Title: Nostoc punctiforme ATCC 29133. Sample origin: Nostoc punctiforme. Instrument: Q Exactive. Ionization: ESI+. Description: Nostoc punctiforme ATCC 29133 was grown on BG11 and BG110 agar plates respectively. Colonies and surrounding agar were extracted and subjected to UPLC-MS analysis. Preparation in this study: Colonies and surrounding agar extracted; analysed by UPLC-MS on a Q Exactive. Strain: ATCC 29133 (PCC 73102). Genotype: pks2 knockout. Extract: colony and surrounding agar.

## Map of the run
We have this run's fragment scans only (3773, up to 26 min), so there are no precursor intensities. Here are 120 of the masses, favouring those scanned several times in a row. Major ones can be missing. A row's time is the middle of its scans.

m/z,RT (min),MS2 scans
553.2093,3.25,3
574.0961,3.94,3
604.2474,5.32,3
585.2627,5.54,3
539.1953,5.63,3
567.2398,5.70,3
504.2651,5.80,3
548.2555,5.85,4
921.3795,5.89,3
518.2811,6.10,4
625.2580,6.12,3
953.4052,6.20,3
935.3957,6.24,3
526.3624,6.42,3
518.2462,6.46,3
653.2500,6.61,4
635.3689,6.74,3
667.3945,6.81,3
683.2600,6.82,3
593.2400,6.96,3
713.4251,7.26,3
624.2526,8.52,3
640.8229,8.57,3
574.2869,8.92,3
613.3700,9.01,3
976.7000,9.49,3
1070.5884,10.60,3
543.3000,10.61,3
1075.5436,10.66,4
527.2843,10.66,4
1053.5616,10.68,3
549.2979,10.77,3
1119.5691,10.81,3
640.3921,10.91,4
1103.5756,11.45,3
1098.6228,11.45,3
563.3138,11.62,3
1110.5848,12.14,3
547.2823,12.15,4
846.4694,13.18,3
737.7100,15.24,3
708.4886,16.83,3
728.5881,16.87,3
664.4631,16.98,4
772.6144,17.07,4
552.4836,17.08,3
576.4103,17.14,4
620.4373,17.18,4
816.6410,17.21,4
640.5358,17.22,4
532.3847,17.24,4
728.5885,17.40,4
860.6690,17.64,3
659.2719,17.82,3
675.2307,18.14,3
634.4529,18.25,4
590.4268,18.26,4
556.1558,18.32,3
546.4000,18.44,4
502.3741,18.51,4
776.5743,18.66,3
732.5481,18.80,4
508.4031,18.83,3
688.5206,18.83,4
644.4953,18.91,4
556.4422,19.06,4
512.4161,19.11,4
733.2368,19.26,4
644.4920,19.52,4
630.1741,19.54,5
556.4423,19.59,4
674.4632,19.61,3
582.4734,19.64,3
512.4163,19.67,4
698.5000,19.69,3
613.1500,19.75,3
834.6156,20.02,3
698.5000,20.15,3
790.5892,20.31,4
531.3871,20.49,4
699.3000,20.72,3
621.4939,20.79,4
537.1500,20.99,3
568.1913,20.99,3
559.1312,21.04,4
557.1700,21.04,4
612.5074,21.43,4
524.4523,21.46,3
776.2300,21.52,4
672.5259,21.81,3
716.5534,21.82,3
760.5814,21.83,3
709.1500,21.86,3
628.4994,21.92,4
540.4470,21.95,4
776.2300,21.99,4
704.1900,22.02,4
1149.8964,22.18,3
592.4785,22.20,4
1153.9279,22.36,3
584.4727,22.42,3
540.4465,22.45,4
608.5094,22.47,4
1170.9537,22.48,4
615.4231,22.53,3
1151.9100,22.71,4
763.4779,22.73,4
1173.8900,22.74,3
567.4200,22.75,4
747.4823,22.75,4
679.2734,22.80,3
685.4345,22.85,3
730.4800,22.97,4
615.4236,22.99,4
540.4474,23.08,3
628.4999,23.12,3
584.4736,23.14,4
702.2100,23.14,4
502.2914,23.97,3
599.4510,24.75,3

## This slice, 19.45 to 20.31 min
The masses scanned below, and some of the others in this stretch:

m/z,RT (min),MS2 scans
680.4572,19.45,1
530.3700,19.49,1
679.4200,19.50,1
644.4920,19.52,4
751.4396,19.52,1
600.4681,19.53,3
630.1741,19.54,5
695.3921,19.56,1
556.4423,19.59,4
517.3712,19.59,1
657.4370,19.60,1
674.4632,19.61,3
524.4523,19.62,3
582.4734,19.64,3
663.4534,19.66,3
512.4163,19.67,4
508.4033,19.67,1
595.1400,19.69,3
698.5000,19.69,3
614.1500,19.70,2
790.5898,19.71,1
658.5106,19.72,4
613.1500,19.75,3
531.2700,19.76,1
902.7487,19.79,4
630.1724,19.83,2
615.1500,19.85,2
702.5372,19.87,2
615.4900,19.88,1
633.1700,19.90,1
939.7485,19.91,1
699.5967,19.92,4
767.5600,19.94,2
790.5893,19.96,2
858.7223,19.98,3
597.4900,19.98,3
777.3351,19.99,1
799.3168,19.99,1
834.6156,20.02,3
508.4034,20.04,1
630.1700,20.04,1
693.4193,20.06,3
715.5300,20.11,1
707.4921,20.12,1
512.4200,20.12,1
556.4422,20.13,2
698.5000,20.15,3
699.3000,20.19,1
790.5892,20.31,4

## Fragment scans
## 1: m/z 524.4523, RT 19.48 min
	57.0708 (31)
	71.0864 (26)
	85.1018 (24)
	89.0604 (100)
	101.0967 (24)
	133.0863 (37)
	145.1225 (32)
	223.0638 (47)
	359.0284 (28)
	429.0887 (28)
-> C28H62NO7+; most likely C28H58O7 as [M+NH4]+. No structure assigned. Confidence 0.75. Class: Organooxygen compounds.
Possible structures for C28H58O7 [M+NH4]+ (probability):
CCCCCCCCCCCCCCCCOCCOCCOCCOCCOCCOCCO: 0.38
CCCCCCCCCCCCOCCOCCOCCOCCOCCOCCCCCCO: 0.11
CCCCCCCCOCCOCCOCCOCCOCCOCCOCCCCCCCC: 0.04
CCCCCCCCCCCCOCCOCCOCCOCCOCCOCCOCCCC: 0.03
not listed: 0.44

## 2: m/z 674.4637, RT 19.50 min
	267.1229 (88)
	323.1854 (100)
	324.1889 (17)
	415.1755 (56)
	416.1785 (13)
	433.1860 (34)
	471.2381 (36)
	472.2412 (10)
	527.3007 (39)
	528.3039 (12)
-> Assigned product ions: 433.1860 C23H29O8+, 323.1854 C18H27O5+, 267.1229 C14H19O5+. [M+NH4]+ of C39H60O8, probably CC(C)(C)c1cc(CCC(=O)OCC(CO)(CO)COC(=O)CCc2cc(C(C)(C)C)c(O)c(C(C)(C)C)c2)cc(C(C)(C)C)c1O. Confidence 0.78.
Possible structures for C39H60O8 [M+NH4]+ (probability):
CC(C)(C)c1cc(CCC(=O)OCC(CO)(CO)COC(=O)CCc2cc(C(C)(C)C)c(O)c(C(C)(C)C)c2)cc(C(C)(C)C)c1O: 0.78
not listed: 0.22

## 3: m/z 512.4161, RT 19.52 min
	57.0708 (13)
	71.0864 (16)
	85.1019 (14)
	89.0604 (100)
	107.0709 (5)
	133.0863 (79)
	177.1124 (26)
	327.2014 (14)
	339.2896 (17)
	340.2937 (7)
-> Assigned ions: 177.1124 C8H17O4+, 133.0863 C6H13O3+, 89.0604 C4H9O2+. Tentatively Dodecylheptaglycol, CCCCCCCCCCCCOCCOCCOCCOCCOCCOCCOCCO or a related isomer (C26H54O8, [M+NH4]+). Confidence 0.68. Class: Organooxygen compounds.

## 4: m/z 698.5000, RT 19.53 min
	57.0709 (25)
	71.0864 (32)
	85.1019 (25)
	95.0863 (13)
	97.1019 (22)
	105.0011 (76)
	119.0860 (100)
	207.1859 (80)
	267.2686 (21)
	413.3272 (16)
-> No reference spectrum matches. No formula scored well. By mass alone: 119.0860 C9H11+, 97.1019 C7H13+, 85.1019 C6H13+, 71.0864 C5H11+, 57.0709 C4H9+.

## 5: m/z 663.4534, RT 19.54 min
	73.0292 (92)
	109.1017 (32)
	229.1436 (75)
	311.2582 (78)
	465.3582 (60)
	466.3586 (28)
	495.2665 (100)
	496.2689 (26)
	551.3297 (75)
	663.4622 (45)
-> Likely Tris(2,4-di-tert-butylphenyl)phosphate, CC(C)(C)c1ccc(OP(=O)(Oc2ccc(C(C)(C)C)cc2C(C)(C)C)Oc2ccc(C(C)(C)C)cc2C(C)(C)C)c(C(C)(C)C)c1 or a close isomer (C42H63O4P, [M+H]+).

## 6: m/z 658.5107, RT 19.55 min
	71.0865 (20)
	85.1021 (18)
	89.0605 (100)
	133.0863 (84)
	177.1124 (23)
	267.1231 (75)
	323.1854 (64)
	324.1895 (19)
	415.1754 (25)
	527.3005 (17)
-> Fragment formulas: 323.1854 C18H27O5+, 267.1231 C14H19O5+, 133.0863 C6H13O3+, 89.0605 C4H9O2+. C33H72NO11+; most likely C33H68O11 as [M+NH4]+. No structure assigned. Confidence 0.89.
Possible structures for C33H68O11 [M+NH4]+ (probability):
C13-Alcohol-10-ethoxylate, CCCCCCCCCCCCCOCCOCCOCCOCCOCCOCCOCCOCCOCCOCCO: 0.42
CC(C)CCCCCCCCCCOCCOCCOCCOCCOCCOCCOCCOCCOCCOCCO: 0.08
CCCCCCCCCCCCOCCOCCCOCCOCCOCCOCCOCCOCCOCCOCCO: 0.04
CCCCCCCCCCCC(C)OCCOCCOCCOCCOCCOCCOCCOCCOCCOCCO: 0.03
not listed: 0.43

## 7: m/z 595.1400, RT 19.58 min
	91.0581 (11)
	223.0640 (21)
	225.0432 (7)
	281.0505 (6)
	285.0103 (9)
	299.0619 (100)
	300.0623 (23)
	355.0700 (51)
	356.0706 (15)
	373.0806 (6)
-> Reads as siloxane background ion. Confidence 0.95.

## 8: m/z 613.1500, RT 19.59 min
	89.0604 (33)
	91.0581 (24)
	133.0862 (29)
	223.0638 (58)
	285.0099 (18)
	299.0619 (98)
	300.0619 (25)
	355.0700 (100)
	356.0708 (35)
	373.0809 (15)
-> Reads as siloxane background ion. Confidence 0.95.

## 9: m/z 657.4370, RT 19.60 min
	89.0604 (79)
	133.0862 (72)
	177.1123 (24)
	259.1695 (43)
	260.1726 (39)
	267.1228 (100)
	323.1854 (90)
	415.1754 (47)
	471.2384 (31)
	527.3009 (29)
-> Appears at about the same time as scan 2, and the two masses fit one molecule, C39H60O8, as [M+NH4]+ there and [M+H]+ here. From this scan alone: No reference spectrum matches. No formula scored well. By mass alone: 89.0604 C4H9O2+.

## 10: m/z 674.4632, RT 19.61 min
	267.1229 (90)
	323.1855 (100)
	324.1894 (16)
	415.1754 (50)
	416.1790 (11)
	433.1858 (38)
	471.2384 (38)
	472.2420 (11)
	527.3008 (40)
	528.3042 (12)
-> [M+NH4]+ of C39H60O8, probably CC(C)(C)c1cc(CCC(=O)OCC(CO)(CO)COC(=O)CCc2cc(C(C)(C)C)c(O)c(C(C)(C)C)c2)cc(C(C)(C)C)c1O. Confidence 0.78.
Possible structures for C39H60O8 [M+NH4]+ (probability):
CC(C)(C)c1cc(CCC(=O)OCC(CO)(CO)COC(=O)CCc2cc(C(C)(C)C)c(O)c(C(C)(C)C)c2)cc(C(C)(C)C)c1O: 0.78
not listed: 0.22

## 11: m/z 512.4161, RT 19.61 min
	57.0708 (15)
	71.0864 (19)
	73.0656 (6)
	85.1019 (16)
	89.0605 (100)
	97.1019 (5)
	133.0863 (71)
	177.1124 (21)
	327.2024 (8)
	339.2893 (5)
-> Assigned ions: 177.1124 C8H17O4+, 133.0863 C6H13O3+, 89.0605 C4H9O2+, 85.1019 C6H13+, 71.0864 C5H11+, 57.0708 C4H9+. Tentatively Dodecylheptaglycol, CCCCCCCCCCCCOCCOCCOCCOCCOCCOCCOCCO or a related isomer (C26H54O8, [M+NH4]+). Confidence 0.69. Class: Organooxygen compounds.

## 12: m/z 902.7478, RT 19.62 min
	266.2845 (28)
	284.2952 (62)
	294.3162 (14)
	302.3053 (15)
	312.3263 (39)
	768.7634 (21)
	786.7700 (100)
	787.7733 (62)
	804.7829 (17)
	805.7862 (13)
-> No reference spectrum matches. No formula scored well.

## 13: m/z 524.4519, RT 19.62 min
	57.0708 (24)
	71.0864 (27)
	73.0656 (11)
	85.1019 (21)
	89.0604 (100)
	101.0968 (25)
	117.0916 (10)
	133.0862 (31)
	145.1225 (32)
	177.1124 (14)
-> Tentatively CCCCCCCCCCCCOCCOCCOCCOCCOCCOCCOCCCC or a related isomer (C28H58O7, [M+NH4]+). Confidence 0.70. Class: Organooxygen compounds.

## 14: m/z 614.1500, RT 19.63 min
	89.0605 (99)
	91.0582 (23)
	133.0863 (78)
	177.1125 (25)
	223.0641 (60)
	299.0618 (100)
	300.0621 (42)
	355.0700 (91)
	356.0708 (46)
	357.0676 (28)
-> Reads as siloxane background ion. Confidence 0.95.

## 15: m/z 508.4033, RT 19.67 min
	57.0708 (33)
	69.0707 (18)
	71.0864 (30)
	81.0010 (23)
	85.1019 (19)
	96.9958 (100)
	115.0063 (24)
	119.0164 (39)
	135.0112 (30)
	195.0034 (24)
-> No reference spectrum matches. Candidate ion formulas, none certain: C27H58NO5S+ 0.55. By mass alone: 85.1019 C6H13+, 71.0864 C5H11+, 69.0707 C5H9+, 57.0708 C4H9+.

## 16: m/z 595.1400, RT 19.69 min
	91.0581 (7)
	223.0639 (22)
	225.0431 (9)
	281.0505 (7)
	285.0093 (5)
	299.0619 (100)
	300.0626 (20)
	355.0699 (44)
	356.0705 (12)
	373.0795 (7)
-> Reads as siloxane background ion. Confidence 0.95.

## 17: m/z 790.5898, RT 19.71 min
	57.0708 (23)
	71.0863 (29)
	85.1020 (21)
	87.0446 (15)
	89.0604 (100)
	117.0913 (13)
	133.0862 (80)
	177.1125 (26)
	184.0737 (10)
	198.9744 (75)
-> Best ion formula, uncertain: C39H84NO14+. A better scan would help confirm this. Confidence 0.71.
Possible structures for C39H80O14 [M+NH4]+ (probability):
CCCCCCCCCCCCCOCCOCCOCCOCCOCCOCCOCCOCCOCCOCCOCCOCCOCCO: 0.17
CC(C)CCCCCCCCCCOCCOCCOCCOCCOCCOCCOCCOCCOCCOCCOCCOCCOCCO: 0.03
not listed: 0.80

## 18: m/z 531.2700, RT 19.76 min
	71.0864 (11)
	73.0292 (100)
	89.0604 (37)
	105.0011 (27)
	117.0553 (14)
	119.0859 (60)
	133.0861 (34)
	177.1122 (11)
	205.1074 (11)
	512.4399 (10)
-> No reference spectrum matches. No formula scored well. By mass alone: 119.0859 C9H11+, 117.0553 C5H9O3+, 89.0604 C4H9O2+, 73.0292 C3H5O2+, 71.0864 C5H11+.

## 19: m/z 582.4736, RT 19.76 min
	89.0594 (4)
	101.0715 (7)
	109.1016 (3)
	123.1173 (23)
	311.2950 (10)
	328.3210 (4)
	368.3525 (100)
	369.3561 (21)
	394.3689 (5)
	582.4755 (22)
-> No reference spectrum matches. No formula scored well. By mass alone: 123.1173 C9H15+, 101.0715 C4H9N2O+.

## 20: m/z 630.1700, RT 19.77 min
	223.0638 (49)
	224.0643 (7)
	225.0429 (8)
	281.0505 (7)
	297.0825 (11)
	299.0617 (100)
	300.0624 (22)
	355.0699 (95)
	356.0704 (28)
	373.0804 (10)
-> Reads as siloxane background ion. Confidence 0.95.

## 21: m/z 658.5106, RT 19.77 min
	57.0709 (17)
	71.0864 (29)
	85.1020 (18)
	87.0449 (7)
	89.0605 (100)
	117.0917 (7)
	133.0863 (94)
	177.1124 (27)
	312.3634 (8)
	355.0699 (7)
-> Tentatively C13-Alcohol-10-ethoxylate, CCCCCCCCCCCCCOCCOCCOCCOCCOCCOCCOCCOCCOCCOCCO or a related isomer (C33H68O11, [M+NH4]+). Confidence 0.52. Class: Organooxygen compounds.
Possible structures for C33H68O11 [M+NH4]+ (probability):
C13-Alcohol-10-ethoxylate, CCCCCCCCCCCCCOCCOCCOCCOCCOCCOCCOCCOCCOCCOCCO: 0.21
CC(C)CCCCCCCCCCOCCOCCOCCOCCOCCOCCOCCOCCOCCOCCO: 0.04
not listed: 0.75

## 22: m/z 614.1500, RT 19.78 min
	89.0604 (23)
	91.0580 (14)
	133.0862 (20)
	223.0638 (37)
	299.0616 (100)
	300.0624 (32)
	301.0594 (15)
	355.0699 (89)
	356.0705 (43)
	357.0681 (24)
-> Reads as siloxane background ion. Confidence 0.95.

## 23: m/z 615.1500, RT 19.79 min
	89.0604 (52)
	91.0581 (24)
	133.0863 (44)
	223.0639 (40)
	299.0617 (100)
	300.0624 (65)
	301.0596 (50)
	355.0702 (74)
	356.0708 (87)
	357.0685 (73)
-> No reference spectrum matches. No formula scored well. By mass alone: 89.0604 C4H9O2+.

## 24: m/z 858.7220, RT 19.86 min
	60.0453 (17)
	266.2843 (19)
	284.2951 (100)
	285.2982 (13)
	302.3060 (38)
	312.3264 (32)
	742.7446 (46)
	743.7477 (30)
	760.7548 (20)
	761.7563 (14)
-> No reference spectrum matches. No formula scored well. By mass alone: 60.0453 C2H6NO+.

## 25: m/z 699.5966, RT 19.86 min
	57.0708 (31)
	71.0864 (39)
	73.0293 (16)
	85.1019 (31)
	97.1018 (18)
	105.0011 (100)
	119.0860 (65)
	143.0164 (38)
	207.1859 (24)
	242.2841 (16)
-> Best ion formula, uncertain: C42H83O5S+. Confidence 0.61.

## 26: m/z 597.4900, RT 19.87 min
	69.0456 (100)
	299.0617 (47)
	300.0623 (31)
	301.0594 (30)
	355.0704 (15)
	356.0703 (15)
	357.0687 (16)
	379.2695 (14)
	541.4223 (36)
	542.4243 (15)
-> Best ion formula, uncertain: C37H66NaO4+. Another ion of the same compound would help confirm this. Some main peaks are unassigned, so the spectrum may be mixed.

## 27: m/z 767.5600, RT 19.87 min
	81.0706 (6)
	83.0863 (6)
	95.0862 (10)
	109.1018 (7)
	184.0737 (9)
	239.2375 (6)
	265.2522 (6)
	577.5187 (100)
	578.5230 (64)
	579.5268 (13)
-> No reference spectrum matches. No formula scored well. By mass alone: 109.1018 C8H13+, 95.0862 C7H11+, 83.0863 C6H11+, 81.0706 C6H9+.

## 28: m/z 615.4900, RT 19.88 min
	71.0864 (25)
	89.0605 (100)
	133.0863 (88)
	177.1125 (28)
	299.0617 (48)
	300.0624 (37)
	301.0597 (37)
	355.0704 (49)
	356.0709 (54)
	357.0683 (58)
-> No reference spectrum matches. No formula scored well. By mass alone: 89.0605 C4H9O2+, 71.0864 C5H11+.

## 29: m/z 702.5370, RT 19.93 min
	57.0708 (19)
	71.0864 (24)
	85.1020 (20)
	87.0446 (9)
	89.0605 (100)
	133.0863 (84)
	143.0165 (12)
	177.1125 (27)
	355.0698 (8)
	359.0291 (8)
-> Assigned ions: 133.0863 C6H13O3+, 89.0605 C4H9O2+. C35H76NO12+; most likely C35H72O12 as [M+NH4]+. No structure assigned. Confidence 0.93. Class: Organooxygen compounds.

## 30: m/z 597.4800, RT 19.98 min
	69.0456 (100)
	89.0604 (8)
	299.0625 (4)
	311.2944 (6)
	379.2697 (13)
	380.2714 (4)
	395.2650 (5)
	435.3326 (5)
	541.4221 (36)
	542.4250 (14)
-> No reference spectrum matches. No formula scored well. Neutral losses: C4H8 to 541.4221. By mass alone: 89.0604 C4H9O2+, 69.0456 C3H5N2+.

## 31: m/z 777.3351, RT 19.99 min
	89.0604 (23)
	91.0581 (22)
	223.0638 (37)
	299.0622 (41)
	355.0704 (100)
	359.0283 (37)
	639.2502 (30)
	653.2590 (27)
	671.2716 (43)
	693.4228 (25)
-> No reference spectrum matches. No formula scored well. By mass alone: 89.0604 C4H9O2+.

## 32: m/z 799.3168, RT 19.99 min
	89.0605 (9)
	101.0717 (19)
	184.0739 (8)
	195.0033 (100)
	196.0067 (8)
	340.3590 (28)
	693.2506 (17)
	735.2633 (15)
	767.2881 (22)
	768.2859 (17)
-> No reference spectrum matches. No formula scored well. By mass alone: 101.0717 C4H9N2O+, 89.0605 C4H9O2+.

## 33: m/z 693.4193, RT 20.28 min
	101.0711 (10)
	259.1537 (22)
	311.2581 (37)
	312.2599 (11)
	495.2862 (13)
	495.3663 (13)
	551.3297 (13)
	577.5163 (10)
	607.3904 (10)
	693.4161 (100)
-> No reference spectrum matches. No formula scored well. By mass alone: 101.0711 C4H9N2O+.

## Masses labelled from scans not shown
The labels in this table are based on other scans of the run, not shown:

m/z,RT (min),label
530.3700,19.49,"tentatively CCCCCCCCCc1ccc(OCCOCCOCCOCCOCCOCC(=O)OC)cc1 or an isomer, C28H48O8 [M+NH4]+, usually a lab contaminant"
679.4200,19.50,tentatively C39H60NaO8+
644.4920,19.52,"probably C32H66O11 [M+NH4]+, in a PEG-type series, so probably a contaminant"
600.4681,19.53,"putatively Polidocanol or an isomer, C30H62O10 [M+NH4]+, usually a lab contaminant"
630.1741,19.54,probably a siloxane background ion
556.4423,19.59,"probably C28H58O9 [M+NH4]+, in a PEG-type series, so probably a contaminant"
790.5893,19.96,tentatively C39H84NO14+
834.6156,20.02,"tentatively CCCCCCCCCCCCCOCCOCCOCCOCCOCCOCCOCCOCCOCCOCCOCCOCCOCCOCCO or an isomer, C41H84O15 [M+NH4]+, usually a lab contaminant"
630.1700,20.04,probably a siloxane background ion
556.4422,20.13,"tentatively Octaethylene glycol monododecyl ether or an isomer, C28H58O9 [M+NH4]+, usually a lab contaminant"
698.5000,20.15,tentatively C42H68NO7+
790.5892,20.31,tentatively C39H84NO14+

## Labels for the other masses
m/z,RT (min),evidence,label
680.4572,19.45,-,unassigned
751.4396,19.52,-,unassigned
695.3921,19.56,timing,"probably [M+K]+ of the molecule that gives 674.4632 (C39H60O8), usually a lab contaminant"
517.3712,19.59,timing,"probably [M+Na]+ of the molecule that gives 512.4163 (tentatively Dodecylheptaglycol or an isomer), usually a lab contaminant"
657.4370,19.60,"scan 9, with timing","probably [M+H]+ of the molecule that gives 674.4632 (C39H60O8), usually a lab contaminant"
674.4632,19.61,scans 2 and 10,"likely CC(C)(C)c1cc(CCC(=O)OCC(CO)(CO)COC(=O)CCc2cc(C(C)(C)C)c(O)c(C(C)(C)C)c2)cc(C(C)(C)C)c1O, C39H60O8 [M+NH4]+, usually a lab contaminant"
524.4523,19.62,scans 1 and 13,"tentatively CCCCCCCCCCCCOCCOCCOCCOCCOCCOCCOCCCC or an isomer, C28H58O7 [M+NH4]+, usually a lab contaminant"
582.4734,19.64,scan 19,unassigned
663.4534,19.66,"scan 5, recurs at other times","likely Tris(2,4-di-tert-butylphenyl)phosphate or an isomer, C42H63O4P [M+H]+, usually a lab contaminant (perhaps background, or a peak's tail)"
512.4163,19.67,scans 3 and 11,"tentatively Dodecylheptaglycol or an isomer, C26H54O8 [M+NH4]+, usually a lab contaminant"
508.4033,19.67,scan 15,unassigned
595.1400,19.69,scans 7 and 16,probably a siloxane background ion
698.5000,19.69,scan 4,unassigned
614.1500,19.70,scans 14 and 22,probably a siloxane background ion
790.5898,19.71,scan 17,tentatively C39H84NO14+
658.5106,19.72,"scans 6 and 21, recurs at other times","tentatively C13-Alcohol-10-ethoxylate or an isomer, C33H68O11 [M+NH4]+, usually a lab contaminant (perhaps background, or a peak's tail)"
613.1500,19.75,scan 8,probably a siloxane background ion
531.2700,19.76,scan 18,unassigned
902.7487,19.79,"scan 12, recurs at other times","unassigned (perhaps background, or a peak's tail)"
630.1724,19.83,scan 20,probably a siloxane background ion
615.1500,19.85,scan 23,unassigned
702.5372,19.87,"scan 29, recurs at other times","probably C35H72O12 [M+NH4]+ (perhaps background, or a peak's tail)"
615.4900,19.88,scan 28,unassigned
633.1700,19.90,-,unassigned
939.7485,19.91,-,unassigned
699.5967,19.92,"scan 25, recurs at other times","tentatively C42H83O5S+ (perhaps background, or a peak's tail)"
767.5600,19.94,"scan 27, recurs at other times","unassigned (perhaps background, or a peak's tail)"
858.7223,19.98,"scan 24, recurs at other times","unassigned (perhaps background, or a peak's tail)"
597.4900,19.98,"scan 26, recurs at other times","tentatively C37H66NaO4+ (the spectrum may be mixed) (perhaps background, or a peak's tail)"
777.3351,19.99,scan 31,unassigned
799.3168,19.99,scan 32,unassigned
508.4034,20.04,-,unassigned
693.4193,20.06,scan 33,unassigned
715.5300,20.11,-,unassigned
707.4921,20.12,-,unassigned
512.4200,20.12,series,"probably an ethoxylated polymer, one of a series 44.026 Da apart in neutral mass"
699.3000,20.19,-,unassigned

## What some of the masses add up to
- At 19.61 min, 3 masses probably come from one molecule, likely CC(C)(C)c1cc(CCC(=O)OCC(CO)(CO)COC(=O)CCc2cc(C(C)(C)C)c(O)c(C(C)(C)C)c2)cc(C(C)(C)C)c1O (C39H60O8), usually a lab contaminant: 674.4632 [M+NH4]+, 657.4370 [M+H]+ and 695.3921 [M+K]+.
- At 19.67 min, 2 masses probably come from one molecule, tentatively Dodecylheptaglycol or an isomer (C26H54O8), usually a lab contaminant: 512.4163 [M+NH4]+ and 517.3712 [M+Na]+.